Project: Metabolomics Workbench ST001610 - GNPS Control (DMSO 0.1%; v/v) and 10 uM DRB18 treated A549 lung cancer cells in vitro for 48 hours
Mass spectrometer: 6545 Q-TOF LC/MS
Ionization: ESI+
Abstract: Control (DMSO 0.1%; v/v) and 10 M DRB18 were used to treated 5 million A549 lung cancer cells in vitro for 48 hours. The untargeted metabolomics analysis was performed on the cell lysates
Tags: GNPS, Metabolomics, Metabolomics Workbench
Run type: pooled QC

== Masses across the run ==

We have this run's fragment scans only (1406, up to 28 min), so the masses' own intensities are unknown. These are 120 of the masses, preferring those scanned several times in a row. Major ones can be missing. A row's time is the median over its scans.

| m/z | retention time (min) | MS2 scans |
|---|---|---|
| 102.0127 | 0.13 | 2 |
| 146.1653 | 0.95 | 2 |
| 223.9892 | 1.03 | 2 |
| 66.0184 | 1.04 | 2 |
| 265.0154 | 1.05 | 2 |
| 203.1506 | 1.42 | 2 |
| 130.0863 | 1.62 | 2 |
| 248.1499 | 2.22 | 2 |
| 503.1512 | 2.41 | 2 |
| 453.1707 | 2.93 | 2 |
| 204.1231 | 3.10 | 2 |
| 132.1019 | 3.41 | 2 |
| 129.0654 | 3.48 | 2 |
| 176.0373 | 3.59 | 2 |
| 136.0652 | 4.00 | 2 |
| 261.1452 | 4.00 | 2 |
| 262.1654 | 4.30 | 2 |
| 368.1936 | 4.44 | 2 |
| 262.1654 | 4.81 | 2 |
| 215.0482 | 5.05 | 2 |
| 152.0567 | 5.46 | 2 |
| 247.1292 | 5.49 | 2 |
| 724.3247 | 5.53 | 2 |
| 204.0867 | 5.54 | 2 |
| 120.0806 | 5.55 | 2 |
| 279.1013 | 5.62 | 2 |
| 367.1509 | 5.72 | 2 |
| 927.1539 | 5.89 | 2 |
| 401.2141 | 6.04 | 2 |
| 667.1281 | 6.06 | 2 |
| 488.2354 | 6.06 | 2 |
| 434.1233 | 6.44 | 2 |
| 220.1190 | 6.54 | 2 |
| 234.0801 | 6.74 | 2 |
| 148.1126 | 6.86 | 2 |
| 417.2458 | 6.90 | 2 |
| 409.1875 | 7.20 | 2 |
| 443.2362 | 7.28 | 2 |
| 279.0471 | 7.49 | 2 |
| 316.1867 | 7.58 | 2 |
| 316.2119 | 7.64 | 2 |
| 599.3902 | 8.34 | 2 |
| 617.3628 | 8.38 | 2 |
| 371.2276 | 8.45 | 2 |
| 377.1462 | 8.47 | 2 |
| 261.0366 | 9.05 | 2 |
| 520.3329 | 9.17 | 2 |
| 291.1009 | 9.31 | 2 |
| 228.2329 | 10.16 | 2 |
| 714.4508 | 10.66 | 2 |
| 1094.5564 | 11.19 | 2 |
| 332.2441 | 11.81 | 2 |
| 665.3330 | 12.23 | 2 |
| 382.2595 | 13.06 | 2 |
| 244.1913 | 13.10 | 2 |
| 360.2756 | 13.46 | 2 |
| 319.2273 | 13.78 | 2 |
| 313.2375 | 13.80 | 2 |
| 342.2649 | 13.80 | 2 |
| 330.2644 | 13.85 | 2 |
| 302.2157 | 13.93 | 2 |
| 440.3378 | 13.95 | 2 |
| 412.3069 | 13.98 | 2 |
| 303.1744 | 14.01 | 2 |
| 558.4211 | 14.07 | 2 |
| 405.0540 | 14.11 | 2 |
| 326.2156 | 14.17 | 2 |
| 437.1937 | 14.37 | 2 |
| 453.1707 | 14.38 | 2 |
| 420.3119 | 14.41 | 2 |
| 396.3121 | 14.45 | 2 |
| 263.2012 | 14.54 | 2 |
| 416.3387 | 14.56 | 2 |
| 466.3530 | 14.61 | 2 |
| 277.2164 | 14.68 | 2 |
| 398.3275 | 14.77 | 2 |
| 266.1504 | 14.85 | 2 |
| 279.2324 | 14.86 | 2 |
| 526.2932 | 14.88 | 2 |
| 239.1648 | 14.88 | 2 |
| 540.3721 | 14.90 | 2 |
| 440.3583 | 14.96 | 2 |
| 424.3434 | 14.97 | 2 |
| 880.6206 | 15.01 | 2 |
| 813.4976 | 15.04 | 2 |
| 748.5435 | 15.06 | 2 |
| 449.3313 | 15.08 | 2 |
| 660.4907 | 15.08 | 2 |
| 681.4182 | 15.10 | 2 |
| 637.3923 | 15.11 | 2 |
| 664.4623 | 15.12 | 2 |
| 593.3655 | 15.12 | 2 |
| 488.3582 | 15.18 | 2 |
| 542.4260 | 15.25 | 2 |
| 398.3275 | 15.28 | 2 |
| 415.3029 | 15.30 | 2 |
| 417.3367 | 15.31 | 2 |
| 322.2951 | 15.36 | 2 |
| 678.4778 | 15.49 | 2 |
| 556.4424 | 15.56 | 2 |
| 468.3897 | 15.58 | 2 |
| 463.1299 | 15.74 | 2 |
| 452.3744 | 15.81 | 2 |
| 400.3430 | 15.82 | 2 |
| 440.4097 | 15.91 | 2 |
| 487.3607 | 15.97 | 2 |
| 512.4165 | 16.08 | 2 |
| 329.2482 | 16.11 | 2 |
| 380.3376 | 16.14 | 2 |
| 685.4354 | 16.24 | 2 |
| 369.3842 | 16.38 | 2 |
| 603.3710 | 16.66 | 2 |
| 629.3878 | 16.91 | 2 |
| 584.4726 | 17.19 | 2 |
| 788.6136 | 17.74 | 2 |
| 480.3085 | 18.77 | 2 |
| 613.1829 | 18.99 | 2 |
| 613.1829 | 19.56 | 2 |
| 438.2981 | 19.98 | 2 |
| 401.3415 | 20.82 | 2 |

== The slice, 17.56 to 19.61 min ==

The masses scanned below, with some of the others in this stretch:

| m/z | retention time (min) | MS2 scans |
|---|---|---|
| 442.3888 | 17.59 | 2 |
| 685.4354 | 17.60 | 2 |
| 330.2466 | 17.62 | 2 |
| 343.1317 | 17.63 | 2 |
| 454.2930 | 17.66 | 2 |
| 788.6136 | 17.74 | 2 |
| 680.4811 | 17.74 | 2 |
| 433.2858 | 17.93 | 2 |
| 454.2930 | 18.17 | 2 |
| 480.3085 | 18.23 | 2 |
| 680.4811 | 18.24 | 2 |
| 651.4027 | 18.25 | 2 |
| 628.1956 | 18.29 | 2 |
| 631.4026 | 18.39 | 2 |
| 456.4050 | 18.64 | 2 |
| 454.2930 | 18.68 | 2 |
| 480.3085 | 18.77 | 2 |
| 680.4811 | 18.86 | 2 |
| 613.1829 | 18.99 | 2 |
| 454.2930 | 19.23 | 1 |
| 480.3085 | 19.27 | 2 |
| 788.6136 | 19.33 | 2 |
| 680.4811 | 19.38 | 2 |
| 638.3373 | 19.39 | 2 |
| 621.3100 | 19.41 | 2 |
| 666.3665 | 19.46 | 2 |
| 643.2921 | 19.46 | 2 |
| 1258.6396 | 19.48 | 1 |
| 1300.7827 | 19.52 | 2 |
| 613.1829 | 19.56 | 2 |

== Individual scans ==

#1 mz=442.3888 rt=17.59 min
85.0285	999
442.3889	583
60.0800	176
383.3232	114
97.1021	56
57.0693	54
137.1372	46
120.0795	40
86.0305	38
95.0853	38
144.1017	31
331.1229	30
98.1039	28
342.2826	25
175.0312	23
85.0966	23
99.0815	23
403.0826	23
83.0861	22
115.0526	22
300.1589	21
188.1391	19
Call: Small ions: 85.0285 C4H5O2+, 57.0693 C4H9+. Tentative formulas, best first: C26H52NO4+ 0.34.

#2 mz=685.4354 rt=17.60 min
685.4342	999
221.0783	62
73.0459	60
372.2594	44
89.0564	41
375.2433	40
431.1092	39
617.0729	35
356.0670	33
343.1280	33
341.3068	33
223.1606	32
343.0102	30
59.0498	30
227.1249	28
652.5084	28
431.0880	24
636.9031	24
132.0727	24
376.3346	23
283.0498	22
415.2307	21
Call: Small ions: 59.0498 C3H7O+.

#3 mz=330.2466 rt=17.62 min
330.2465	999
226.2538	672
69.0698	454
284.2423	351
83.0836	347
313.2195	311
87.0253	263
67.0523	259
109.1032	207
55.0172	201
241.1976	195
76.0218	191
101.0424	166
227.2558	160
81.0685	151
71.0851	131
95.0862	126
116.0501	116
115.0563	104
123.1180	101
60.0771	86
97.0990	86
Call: Ion C18H36NO2S+, likely [M+H]+ of C18H35NO2S; structure open.

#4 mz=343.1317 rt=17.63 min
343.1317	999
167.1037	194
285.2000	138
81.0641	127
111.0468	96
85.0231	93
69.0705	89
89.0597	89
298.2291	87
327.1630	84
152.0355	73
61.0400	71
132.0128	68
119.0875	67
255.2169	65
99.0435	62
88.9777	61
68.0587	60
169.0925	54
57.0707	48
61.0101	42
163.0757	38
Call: Small ions: 89.0597 C4H9O2+, 69.0705 C5H9+.

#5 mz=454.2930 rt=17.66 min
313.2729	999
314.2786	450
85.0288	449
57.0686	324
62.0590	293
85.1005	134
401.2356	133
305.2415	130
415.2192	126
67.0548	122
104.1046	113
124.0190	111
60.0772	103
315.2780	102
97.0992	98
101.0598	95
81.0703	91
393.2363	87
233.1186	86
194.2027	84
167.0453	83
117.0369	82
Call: Likely the lipid LPE 16:0 (C21H44NO7P, [M+H]+). Estimated probability 0.76.
Peaks: 62.0590: C2H8NO+; 67.0548: C5H7+; 81.0703: C6H9+; 85.0288: C4H5O2+; 85.1005: C6H13+; 101.0598: C5H9O2+; 313.2729: C19H37O3+

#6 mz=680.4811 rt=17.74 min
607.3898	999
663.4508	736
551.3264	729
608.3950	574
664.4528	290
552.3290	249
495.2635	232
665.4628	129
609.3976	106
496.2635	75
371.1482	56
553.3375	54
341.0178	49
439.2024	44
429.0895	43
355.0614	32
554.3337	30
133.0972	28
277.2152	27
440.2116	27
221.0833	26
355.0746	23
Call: Tentatively Tris(2,4-di-tert-butylphenyl)phosphate, CC(C)(C)c1ccc(OP(=O)(Oc2ccc(C(C)(C)C)cc2C(C)(C)C)Oc2ccc(C(C)(C)C)cc2C(C)(C)C)c(C(C)(C)C)c1 or a related isomer (C42H63O4P, [M+NH4]+). Estimated probability 0.61. Class: Organic phosphoric acids and derivatives.
Ranked candidates for C42H63O4P [M+NH4]+: Tris(2,4-di-tert-butylphenyl)phosphate, CC(C)(C)c1ccc(OP(=O)(Oc2ccc(C(C)(C)C)cc2C(C)(C)C)Oc2ccc(C(C)(C)C)cc2C(C)(C)C)c(C(C)(C)C)c1, p=0.47; something else, p=0.53
Peaks: 439.2024: C26H32O4P+; 495.2635: C30H40O4P+; 551.3264: C34H48O4P+; 607.3898: C38H56O4P+ loss of C4H11N; 663.4508: C42H64O4P+ loss of NH3

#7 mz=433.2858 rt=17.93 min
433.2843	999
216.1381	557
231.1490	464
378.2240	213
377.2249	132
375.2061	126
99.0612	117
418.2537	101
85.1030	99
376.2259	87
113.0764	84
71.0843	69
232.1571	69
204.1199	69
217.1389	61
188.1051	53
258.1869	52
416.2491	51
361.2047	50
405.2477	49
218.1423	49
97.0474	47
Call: [M+H]+ of C28H36N2O2, probably CCOc1ccc2c(c1)C(C)=CC(C)(C)N2c1cc(OCC)cc2c1NC(C)(C)C=C2C. Estimated probability 0.70.
Ranked candidates for C28H36N2O2 [M+H]+: CCOc1ccc2c(c1)C(C)=CC(C)(C)N2c1cc(OCC)cc2c1NC(C)(C)C=C2C, p=0.70; something else, p=0.30
Peaks: 216.1381: C14H18NO+; 231.1490: C14H19N2O+; 232.1571: C14H20N2O+•; 375.2061: C24H27N2O2+ loss of C4H10; 376.2259: C25H30NO2+ loss of C3H7N; 433.2843: C28H37N2O2+ precursor

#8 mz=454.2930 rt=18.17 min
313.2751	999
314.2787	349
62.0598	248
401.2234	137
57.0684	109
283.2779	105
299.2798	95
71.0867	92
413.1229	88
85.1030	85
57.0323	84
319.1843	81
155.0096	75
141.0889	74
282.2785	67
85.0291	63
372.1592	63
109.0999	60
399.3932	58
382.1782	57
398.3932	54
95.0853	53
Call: [M+H]+ of LPE 16:0, C21H44NO7P (rule-based lipid annotation). The spectrum gives chain length, not branching or attachment site.
Peaks: 62.0598: C2H8NO+; 85.0291: C4H5O2+; 95.0853: C7H11+; 155.0096: C3H8O5P+; 282.2785: C18H36NO+

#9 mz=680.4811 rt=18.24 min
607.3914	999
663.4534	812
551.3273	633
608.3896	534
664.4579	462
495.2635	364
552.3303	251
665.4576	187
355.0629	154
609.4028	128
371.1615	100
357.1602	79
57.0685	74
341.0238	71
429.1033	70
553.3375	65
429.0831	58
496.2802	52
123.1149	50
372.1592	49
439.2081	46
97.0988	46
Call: Tentatively Tris(2,4-di-tert-butylphenyl)phosphate, CC(C)(C)c1ccc(OP(=O)(Oc2ccc(C(C)(C)C)cc2C(C)(C)C)Oc2ccc(C(C)(C)C)cc2C(C)(C)C)c(C(C)(C)C)c1 or a related isomer (C42H63O4P, [M+NH4]+). Estimated probability 0.56. Class: Organic phosphoric acids and derivatives.
Ranked candidates for C42H63O4P [M+NH4]+: Tris(2,4-di-tert-butylphenyl)phosphate, CC(C)(C)c1ccc(OP(=O)(Oc2ccc(C(C)(C)C)cc2C(C)(C)C)Oc2ccc(C(C)(C)C)cc2C(C)(C)C)c(C(C)(C)C)c1, p=0.47; something else, p=0.53
Peaks: 357.1602: C21H26O3P+; 495.2635: C30H40O4P+; 551.3273: C34H48O4P+; 607.3914: C38H56O4P+ loss of C4H11N; 663.4534: C42H64O4P+ loss of NH3

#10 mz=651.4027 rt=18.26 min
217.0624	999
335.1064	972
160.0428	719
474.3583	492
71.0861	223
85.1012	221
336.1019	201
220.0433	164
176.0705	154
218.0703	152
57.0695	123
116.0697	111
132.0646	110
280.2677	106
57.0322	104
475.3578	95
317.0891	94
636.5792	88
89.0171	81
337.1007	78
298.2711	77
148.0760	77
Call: Small ions: 85.1012 C6H13+, 71.0861 C5H11+, 57.0695 C4H9+.

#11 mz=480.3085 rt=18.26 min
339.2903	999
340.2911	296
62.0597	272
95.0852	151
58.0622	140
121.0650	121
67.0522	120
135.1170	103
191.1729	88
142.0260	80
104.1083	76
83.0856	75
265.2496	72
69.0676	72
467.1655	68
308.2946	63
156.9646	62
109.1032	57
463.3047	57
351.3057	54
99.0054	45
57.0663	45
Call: Fragments are those of a lysophosphatidylethanolamine. Mass fits LPE 18:1, C23H46NO7P, as [M+H]+. Double-bond position and branching are not determined.
Peaks: 62.0597: C2H8NO+; 83.0856: C6H11+; 95.0852: C7H11+; 121.0650: C8H9O+; 135.1170: C10H15+; 142.0260: C2H9NO4P+; 308.2946: C20H38NO+; 339.2903: C21H39O3+

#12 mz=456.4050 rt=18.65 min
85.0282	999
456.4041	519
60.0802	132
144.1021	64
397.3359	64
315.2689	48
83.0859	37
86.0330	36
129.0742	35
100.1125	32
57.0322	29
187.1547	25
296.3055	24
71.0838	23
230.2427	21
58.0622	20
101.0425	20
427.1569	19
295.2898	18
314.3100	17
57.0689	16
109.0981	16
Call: Tentative composition C27H54NO4+. A better scan would help confirm this. Estimated probability 0.87.
Peaks: 60.0802: C3H10N+; 85.0282: C4H5O2+; 144.1021: C7H14NO2+; 456.4041: C27H54NO4+ precursor

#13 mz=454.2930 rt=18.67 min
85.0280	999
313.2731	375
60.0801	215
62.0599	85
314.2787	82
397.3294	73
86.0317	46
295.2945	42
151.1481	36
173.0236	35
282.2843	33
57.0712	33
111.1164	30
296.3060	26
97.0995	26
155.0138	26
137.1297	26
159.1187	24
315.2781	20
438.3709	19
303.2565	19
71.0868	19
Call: lysophosphatidylethanolamine; LPE 16:0; C21H44NO7P; [M+H]+. Branching and the place of the chain on the backbone are not determined.
Peaks: 62.0599: C2H8NO+; 85.0280: C4H5O2+; 313.2731: C19H37O3+

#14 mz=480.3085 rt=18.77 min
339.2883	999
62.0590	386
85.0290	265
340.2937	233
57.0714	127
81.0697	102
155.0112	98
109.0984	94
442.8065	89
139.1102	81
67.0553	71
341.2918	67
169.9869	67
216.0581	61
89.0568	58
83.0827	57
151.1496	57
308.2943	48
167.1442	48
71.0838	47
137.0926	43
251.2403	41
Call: [M+H]+ of LPE 18:1, C23H46NO7P (rule-based lipid annotation). Double-bond position and branching are not determined.
Peaks: 62.0590: C2H8NO+; 81.0697: C6H9+; 85.0290: C4H5O2+; 155.0112: C3H8O5P+; 308.2943: C20H38NO+; 339.2883: C21H39O3+

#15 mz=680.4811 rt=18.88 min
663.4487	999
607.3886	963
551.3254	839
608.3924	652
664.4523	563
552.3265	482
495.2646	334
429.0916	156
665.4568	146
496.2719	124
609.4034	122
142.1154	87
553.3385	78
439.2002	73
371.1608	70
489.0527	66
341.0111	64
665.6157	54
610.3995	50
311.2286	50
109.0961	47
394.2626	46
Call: Tentative composition C42H67NO4P+.

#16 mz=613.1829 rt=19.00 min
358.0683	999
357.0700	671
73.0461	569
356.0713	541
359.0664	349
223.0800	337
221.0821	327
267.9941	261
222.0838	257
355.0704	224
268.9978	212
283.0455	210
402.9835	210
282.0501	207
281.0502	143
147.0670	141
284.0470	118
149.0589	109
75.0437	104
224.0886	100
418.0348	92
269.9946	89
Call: Small ions: 75.0437 C3H7O2+.

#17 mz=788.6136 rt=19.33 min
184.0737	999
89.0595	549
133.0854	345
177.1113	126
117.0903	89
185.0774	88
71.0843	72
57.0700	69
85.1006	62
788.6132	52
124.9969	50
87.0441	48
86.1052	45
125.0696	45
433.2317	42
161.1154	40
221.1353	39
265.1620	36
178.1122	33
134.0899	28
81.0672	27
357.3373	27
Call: Small ions: 89.0595 C4H9O2+, 85.1006 C6H13+, 57.0700 C4H9+.

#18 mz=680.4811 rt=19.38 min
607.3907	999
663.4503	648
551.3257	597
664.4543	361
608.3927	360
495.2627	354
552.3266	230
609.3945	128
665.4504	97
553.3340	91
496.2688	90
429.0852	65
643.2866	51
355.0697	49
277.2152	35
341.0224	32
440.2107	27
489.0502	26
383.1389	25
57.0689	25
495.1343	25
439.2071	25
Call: Tentative composition C42H67NO4P+. Estimated probability 0.78. Class: Organic phosphoric acids and derivatives.
Ranked candidates for C42H63O4P [M+NH4]+: Tris(2,4-di-tert-butylphenyl)phosphate, CC(C)(C)c1ccc(OP(=O)(Oc2ccc(C(C)(C)C)cc2C(C)(C)C)Oc2ccc(C(C)(C)C)cc2C(C)(C)C)c(C(C)(C)C)c1, p=0.45; something else, p=0.55
Peaks: 551.3257: C34H48O4P+; 607.3907: C38H56O4P+ loss of C4H11N; 663.4503: C42H64O4P+ loss of NH3

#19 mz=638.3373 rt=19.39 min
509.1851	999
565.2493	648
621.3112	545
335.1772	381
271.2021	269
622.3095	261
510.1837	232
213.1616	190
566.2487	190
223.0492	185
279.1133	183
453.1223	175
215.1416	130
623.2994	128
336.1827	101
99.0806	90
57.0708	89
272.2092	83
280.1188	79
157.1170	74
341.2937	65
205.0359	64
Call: Tentative composition C33H54NO7P2+. Estimated probability 0.58.
Peaks: 99.0806: C6H11O+; 223.0492: C4H17O6P2+; 279.1133: C15H20O3P+; 335.1772: C19H28O3P+; 453.1223: C21H27O7P2+; 509.1851: C25H35O7P2+; 565.2493: C29H43O7P2+ loss of C4H11N; 621.3112: C33H51O7P2+ loss of NH3

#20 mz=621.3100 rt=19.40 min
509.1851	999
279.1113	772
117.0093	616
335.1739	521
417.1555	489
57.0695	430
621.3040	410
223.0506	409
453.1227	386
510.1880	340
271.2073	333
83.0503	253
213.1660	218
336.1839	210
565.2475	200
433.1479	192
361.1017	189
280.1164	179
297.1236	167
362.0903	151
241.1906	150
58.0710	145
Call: Ion C33H51O7P2+, likely [M+H]+ of C33H50O7P2; structure open. A better scan would help confirm this. Estimated probability 0.84.
Ranked candidates for C33H50O7P2 [M+H]+: CC(C)(C)c1ccc(OP2OCC3(CO2)COP(=O)(Oc2ccc(C(C)(C)C)cc2C(C)(C)C)OC3)c(C(C)(C)C)c1, p=0.10; CC(C)(C)c1ccc(OP2(=O)CC3(CO2)COP(=O)(Oc2ccc(C(C)(C)C)cc2C(C)(C)C)OC3)c(C(C)(C)C)c1 (in silico), p=0.03; something else, p=0.87
Peaks: 57.0695: C4H9+; 279.1113: C8H25O6P2+; 297.1236: C15H22O4P+; 335.1739: C12H33O6P2+; 336.1839: C19H29O3P+•; 453.1227: C21H27O7P2+; 509.1851: C25H35O7P2+; 565.2475: C29H43O7P2+ loss of C4H8; 621.3040: C33H51O7P2+ precursor

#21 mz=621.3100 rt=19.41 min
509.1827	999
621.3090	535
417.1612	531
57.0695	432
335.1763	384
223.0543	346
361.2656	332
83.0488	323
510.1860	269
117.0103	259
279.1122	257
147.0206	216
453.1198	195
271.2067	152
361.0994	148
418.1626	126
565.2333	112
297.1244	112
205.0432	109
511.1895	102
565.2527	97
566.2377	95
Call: Ion C33H51O7P2+, likely [M+H]+ of C33H50O7P2; structure open. A better scan would help confirm this. Estimated probability 0.83.
Ranked candidates for C33H50O7P2 [M+H]+: CC(C)(C)c1ccc(OP2OCC3(CO2)COP(=O)(Oc2ccc(C(C)(C)C)cc2C(C)(C)C)OC3)c(C(C)(C)C)c1, p=0.10; CC(C)(C)c1ccc(OP2(=O)CC3(CO2)COP(=O)(Oc2ccc(C(C)(C)C)cc2C(C)(C)C)OC3)c(C(C)(C)C)c1 (in silico), p=0.03; something else, p=0.87
Peaks: 57.0695: C4H9+; 83.0488: C5H7O+; 147.0206: C5H8O3P+; 279.1122: C8H25O6P2+; 297.1244: C15H22O4P+; 335.1763: C19H28O3P+; 509.1827: C25H35O7P2+; 621.3090: C33H51O7P2+ precursor

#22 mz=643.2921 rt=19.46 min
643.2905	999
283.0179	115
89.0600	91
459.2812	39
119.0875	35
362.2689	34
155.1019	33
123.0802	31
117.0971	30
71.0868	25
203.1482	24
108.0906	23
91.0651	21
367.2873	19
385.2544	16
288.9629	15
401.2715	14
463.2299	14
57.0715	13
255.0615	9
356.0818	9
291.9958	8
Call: Elutes with scan 20, and the two masses fit one molecule, C33H50O7P2, as [M+H]+ there and [M+Na]+ here. So this ion is probably C33H50NaO7P2+.

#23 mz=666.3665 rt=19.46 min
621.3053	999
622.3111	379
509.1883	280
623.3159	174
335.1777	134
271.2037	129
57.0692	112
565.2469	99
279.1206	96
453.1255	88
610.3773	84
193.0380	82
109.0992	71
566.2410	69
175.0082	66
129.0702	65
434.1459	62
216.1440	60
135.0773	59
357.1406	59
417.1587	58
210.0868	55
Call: Neutral losses: C2H7N to 621.3053. Small ions: 129.0702 C10H9+, 57.0692 C4H9+.

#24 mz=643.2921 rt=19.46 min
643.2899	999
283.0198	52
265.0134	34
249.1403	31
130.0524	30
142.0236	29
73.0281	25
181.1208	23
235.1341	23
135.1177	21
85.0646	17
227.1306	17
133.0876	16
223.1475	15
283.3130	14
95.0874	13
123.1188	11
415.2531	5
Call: Appears at about the same time as scan 20, and together they fit one molecule, C33H50O7P2, as [M+H]+ there and [M+Na]+ here. That would make the ion C33H50NaO7P2+.
Peaks: 73.0281: C3H5O2+; 85.0646: C5H9O+; 135.1177: C10H15+; 223.1475: C17H19+; 643.2899: C33H50NaO7P2+ precursor

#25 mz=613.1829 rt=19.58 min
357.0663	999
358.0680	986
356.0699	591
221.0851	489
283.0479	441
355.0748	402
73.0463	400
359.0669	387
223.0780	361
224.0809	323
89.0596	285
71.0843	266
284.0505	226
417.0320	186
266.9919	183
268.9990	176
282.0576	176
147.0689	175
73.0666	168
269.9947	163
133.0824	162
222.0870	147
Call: Small ions: 89.0596 C4H9O2+.

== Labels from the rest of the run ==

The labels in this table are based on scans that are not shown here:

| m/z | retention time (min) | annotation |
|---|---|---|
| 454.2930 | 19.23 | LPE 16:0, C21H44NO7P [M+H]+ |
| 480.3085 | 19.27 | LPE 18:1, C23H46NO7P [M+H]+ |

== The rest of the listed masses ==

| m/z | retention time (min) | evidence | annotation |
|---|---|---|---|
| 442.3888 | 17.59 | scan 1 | no label |
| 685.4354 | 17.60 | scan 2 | no label |
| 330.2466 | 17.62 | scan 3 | probably C18H35NO2S [M+H]+ |
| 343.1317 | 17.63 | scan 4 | no label |
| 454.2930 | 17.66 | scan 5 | likely LPE 16:0, C21H44NO7P [M+H]+ |
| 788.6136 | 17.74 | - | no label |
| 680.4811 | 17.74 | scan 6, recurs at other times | tentatively Tris(2,4-di-tert-butylphenyl)phosphate or an isomer, C42H63O4P [M+NH4]+, usually a lab contaminant (perhaps background, or a peak's tail) |
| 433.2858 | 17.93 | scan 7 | likely CCOc1ccc2c(c1)C(C)=CC(C)(C)N2c1cc(OCC)cc2c1NC(C)(C)C=C2C, C28H36N2O2 [M+H]+, usually a lab contaminant |
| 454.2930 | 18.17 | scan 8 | LPE 16:0, C21H44NO7P [M+H]+ |
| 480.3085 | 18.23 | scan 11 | LPE 18:1, C23H46NO7P [M+H]+ |
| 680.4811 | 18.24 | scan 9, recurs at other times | tentatively Tris(2,4-di-tert-butylphenyl)phosphate or an isomer, C42H63O4P [M+NH4]+, usually a lab contaminant (perhaps background, or a peak's tail) |
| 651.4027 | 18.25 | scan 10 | no label |
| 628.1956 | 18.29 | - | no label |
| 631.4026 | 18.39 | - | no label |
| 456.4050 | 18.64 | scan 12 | tentatively C27H54NO4+ |
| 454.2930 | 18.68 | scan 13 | LPE 16:0, C21H44NO7P [M+H]+ |
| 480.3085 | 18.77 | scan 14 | LPE 18:1, C23H46NO7P [M+H]+ |
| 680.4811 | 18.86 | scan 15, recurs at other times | tentatively C42H67NO4P+ (perhaps background, or a peak's tail) |
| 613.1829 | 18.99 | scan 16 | no label |
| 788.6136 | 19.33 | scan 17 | no label |
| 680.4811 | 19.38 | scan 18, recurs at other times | tentatively C42H67NO4P+ (perhaps background, or a peak's tail) |
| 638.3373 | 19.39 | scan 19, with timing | probably [M+NH4]+ of the molecule that gives 621.3100 (C33H50O7P2) |
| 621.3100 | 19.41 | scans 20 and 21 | probably C33H50O7P2 [M+H]+ |
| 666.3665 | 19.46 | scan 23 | no label |
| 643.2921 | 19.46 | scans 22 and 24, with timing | probably [M+Na]+ of the molecule that gives 621.3100 (C33H50O7P2) |
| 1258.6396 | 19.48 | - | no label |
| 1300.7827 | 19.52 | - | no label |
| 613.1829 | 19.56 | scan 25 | no label |

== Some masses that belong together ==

- At 19.41 min, 3 masses probably come from one molecule, C33H50O7P2: 621.3100 [M+H]+, 643.2921 [M+Na]+ and 638.3373 [M+NH4]+.